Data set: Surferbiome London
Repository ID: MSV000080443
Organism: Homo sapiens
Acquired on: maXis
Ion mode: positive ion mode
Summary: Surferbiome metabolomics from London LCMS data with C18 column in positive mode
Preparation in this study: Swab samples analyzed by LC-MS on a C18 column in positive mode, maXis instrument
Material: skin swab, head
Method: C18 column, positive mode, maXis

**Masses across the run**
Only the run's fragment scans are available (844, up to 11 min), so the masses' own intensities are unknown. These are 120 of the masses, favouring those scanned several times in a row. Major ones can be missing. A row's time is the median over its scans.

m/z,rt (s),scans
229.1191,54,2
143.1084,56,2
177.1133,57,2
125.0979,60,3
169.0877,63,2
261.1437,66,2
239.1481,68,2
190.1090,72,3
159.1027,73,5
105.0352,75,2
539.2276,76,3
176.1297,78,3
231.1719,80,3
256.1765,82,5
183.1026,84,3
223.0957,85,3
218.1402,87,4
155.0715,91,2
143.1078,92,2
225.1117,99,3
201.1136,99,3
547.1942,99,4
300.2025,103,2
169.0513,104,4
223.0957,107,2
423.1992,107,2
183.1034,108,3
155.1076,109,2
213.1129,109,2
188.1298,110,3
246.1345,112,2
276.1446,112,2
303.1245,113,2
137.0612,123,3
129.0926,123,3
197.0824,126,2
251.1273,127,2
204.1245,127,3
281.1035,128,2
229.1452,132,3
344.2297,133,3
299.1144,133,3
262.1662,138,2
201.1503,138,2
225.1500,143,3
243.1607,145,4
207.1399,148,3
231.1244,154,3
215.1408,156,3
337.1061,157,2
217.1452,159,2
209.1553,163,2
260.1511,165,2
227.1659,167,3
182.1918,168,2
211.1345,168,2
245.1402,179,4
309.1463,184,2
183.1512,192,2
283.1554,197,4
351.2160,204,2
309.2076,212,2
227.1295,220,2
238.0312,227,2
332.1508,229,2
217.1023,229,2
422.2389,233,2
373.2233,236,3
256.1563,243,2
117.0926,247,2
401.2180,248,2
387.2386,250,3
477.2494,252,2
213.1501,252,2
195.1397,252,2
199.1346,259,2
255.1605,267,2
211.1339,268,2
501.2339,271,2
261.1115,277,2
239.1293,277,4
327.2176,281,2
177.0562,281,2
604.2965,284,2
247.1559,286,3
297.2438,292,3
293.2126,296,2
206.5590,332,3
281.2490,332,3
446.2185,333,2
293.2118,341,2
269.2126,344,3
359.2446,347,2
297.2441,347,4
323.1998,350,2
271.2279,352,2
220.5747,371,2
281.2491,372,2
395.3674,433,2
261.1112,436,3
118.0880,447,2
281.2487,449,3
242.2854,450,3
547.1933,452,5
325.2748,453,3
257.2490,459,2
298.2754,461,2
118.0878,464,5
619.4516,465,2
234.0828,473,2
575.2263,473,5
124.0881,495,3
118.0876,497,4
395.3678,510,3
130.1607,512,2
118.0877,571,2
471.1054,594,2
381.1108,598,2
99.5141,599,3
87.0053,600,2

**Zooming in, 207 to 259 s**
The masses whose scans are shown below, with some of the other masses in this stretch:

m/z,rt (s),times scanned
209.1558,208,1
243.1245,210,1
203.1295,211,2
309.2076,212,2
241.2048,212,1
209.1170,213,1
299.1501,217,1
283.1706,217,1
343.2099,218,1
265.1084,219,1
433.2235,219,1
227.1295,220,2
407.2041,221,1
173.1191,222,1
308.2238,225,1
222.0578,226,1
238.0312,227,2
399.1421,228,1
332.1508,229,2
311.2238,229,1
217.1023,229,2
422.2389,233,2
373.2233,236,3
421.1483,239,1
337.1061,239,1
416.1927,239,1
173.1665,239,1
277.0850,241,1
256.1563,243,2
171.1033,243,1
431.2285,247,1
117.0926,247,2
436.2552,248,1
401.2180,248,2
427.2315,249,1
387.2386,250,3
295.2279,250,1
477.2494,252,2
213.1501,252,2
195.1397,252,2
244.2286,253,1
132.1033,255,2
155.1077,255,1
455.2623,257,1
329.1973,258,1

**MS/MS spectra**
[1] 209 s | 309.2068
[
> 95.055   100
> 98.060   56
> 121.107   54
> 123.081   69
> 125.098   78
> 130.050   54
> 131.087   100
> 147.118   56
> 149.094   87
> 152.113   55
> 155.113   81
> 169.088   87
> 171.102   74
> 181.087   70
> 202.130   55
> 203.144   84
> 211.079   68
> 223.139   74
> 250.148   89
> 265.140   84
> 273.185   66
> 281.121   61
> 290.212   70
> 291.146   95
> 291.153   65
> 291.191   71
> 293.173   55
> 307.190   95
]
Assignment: Tentative composition C18H29O4+. A better scan would help confirm this. Much of the strong signal is not assigned to this ion.

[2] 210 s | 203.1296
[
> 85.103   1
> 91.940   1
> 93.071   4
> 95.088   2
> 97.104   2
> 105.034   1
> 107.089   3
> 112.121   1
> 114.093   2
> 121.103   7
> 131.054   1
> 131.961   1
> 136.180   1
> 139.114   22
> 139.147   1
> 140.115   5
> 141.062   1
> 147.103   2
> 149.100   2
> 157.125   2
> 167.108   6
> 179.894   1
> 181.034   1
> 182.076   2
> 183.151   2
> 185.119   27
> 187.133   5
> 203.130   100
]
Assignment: Losses from the precursor: H2O to 185.119, 2 H2O to 167.108, CH2O2 + H2O to 139.114. Small ions: 139.147 C10H19+. Formula: undetermined. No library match.

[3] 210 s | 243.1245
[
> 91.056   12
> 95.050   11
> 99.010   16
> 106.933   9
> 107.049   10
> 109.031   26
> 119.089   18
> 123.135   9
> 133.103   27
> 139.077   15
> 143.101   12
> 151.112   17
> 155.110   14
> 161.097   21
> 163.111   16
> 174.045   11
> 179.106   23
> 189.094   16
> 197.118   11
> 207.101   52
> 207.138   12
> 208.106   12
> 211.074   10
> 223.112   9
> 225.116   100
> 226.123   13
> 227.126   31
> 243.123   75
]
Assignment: Tentative composition C12H19O5+. A better scan would help confirm this.

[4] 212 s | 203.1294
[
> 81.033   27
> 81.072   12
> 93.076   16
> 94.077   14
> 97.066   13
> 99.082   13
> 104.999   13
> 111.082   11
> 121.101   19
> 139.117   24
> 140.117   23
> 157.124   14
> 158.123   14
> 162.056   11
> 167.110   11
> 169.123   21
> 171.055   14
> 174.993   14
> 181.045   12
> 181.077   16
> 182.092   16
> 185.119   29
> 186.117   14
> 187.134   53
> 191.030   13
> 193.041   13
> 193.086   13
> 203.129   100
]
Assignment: Small ions: 140.117 C7H14N3+. Formula: undetermined. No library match.

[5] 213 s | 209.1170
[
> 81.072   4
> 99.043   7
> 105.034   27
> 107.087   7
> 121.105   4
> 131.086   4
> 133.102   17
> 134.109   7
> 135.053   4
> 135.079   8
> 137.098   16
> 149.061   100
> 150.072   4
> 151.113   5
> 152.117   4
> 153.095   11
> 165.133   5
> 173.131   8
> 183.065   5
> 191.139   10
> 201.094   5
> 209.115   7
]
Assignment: Tentative composition C12H17O3+. Much of the strong signal is not assigned to this ion.

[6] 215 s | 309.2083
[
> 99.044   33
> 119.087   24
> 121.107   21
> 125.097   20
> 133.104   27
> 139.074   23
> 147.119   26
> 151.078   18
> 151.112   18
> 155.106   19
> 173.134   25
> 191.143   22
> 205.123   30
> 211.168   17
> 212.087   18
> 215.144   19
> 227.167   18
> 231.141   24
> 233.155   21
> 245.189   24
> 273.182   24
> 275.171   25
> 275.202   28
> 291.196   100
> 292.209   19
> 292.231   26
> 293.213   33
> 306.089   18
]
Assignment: Tentative composition C18H29O4+. A better scan would help confirm this.

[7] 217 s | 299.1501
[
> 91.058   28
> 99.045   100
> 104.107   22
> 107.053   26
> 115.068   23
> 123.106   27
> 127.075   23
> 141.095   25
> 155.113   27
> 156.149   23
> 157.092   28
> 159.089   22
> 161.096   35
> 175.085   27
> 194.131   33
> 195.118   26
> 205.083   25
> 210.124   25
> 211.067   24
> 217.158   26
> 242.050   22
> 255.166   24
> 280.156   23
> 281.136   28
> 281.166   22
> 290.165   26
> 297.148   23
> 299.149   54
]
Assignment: Small ions: 104.107 C5H14NO+. Possible markers: 104.107 (choline). Formula: undetermined. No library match.

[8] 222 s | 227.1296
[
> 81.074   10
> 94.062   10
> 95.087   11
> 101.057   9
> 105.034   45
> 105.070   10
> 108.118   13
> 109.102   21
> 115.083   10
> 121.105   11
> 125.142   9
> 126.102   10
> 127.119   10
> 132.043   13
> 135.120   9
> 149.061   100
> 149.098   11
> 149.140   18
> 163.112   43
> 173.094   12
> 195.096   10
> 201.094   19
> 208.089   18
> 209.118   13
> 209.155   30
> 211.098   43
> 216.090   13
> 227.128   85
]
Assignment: The ion is C12H19O4+. A better scan would help confirm this.

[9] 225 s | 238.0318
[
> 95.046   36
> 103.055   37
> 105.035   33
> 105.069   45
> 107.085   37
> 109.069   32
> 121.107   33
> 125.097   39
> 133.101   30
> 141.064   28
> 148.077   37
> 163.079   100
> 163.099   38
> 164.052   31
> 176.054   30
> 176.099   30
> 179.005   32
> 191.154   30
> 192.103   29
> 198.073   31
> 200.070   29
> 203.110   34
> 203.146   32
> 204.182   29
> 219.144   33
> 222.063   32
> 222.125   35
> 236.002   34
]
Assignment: Formula: undetermined. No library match.

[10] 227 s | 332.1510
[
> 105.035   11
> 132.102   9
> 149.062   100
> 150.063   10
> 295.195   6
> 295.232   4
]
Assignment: Tentative composition C18H22NO5+. A better scan would help confirm this. Much of the strong signal is not assigned to this ion.

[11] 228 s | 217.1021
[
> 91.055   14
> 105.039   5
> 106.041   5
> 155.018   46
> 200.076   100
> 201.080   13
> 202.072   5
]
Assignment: Tentative composition C9H17N2O2S+. Another ion of the same compound would help confirm this.

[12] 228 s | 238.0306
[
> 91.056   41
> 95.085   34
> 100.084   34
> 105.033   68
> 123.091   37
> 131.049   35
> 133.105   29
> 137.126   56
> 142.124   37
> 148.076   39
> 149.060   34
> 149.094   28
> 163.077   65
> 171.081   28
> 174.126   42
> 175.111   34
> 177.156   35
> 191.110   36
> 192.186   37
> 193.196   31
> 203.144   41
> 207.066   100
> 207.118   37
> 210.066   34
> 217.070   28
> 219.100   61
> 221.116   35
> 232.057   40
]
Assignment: Formula: undetermined. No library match.

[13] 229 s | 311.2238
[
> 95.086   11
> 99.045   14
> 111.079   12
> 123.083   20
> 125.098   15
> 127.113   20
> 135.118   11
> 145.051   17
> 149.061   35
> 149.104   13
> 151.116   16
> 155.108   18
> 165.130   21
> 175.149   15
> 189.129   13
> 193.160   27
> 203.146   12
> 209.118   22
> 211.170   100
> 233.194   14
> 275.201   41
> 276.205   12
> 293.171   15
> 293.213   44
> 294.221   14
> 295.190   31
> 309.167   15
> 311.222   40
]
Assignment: Tentative composition C18H31O4+. A better scan would help confirm this.

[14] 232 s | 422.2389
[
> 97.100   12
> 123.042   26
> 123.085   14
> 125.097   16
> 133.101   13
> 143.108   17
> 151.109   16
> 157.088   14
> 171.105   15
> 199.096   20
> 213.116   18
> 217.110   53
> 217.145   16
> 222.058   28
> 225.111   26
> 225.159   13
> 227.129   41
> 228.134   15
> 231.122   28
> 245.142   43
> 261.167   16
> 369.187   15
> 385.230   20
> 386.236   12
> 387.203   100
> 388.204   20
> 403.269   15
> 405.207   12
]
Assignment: Small ions: 133.101 C10H13+, 97.100 C7H13+. Formula: undetermined. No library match.

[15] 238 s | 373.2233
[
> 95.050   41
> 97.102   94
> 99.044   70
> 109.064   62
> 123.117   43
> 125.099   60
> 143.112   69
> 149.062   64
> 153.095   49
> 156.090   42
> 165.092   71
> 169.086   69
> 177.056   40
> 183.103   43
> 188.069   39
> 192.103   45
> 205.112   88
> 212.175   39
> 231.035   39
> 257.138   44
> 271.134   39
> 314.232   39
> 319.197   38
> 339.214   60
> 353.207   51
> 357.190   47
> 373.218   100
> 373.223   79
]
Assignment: Tentative composition C19H33O7+. Another ion of the same compound would help confirm this.

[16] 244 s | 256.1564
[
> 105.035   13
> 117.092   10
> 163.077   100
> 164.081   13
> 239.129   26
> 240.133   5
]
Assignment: The ion is C13H22NO4+. A better scan would help confirm this.

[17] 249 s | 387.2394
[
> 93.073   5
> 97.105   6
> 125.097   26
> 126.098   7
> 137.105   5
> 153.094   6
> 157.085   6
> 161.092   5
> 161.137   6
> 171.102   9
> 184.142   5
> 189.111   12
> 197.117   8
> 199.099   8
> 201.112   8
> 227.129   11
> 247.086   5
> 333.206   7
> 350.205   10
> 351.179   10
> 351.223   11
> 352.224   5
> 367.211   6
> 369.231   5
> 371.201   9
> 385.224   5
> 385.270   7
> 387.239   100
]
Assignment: Losses from the precursor: 3 H2O to 333.206. Small ions: 171.102 C9H15O3+. Formula: undetermined. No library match.

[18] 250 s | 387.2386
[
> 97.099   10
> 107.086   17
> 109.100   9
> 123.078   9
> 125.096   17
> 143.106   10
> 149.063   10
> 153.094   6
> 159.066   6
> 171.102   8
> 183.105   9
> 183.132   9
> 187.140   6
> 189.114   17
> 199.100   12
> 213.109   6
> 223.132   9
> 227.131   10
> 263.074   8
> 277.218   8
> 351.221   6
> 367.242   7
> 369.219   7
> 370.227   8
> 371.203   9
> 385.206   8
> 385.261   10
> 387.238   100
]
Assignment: Tentative composition C20H35O7+. A better scan would help confirm this.

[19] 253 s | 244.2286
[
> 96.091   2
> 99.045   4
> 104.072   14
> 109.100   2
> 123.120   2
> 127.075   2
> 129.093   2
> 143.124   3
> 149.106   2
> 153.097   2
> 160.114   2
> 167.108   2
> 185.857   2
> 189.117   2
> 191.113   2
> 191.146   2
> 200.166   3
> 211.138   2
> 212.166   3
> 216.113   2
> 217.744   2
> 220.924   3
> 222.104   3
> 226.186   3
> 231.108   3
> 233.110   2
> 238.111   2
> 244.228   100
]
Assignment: Formula: undetermined. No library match.

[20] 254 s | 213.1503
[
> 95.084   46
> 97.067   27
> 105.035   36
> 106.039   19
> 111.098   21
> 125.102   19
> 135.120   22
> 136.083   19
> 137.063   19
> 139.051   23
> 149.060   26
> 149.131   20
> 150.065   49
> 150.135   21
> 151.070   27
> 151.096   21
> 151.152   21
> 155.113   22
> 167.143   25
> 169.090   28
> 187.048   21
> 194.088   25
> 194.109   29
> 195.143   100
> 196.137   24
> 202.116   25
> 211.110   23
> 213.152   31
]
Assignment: Losses from the precursor: CH2O2 to 167.143. Small ions: 167.143 C11H19O+. Formula: undetermined. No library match.

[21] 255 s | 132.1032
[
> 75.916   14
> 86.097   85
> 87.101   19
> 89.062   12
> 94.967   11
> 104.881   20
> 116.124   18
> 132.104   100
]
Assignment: Losses from the precursor: CH2O2 to 86.097. Small ions: 86.097 C5H12N+. Possible markers: 86.097 (leucine or isoleucine immonium). Formula: undetermined. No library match.

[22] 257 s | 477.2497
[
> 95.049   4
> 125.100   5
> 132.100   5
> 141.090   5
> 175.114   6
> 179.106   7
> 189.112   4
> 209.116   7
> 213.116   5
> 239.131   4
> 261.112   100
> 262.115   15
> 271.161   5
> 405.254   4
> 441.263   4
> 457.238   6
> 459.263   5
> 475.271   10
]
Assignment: Tentative composition C26H37O8+. A better scan would help confirm this. (p = 0.59).
Annotated peaks: 261.112 C15H17O4+ | 209.116 C12H17O3+ | 189.112 C9H17O4+ | 179.106 C11H15O2+ | 141.090 C8H13O2+ | 95.049 C6H7O+

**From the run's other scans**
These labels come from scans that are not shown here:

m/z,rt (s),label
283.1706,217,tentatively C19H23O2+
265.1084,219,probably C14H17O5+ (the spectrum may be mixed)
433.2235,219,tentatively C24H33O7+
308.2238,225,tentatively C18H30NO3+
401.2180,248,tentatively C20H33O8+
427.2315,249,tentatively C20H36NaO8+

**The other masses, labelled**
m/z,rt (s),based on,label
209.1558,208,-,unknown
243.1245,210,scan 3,tentatively C12H19O5+
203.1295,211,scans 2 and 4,unknown
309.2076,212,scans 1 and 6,tentatively C18H29O4+ (the spectrum may be mixed)
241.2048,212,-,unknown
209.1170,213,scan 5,tentatively C12H17O3+ (the spectrum may be mixed)
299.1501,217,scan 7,unknown
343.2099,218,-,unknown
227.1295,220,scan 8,probably C12H19O4+
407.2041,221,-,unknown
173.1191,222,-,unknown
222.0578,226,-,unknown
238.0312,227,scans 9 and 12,unknown
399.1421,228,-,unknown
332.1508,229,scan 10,tentatively C18H22NO5+ (the spectrum may be mixed)
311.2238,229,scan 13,tentatively C18H31O4+
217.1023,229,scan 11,tentatively C9H17N2O2S+
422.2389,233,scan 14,unknown
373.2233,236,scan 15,tentatively C19H33O7+
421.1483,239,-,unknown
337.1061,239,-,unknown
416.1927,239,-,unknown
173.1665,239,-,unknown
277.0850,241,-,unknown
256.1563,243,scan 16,probably C13H22NO4+
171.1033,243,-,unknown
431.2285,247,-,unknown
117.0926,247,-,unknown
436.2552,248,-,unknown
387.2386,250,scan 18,tentatively C20H35O7+
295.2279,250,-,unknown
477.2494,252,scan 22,tentatively C26H37O8+
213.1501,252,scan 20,unknown
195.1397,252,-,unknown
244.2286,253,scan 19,unknown
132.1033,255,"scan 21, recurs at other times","unknown (perhaps background, or a peak's tail)"
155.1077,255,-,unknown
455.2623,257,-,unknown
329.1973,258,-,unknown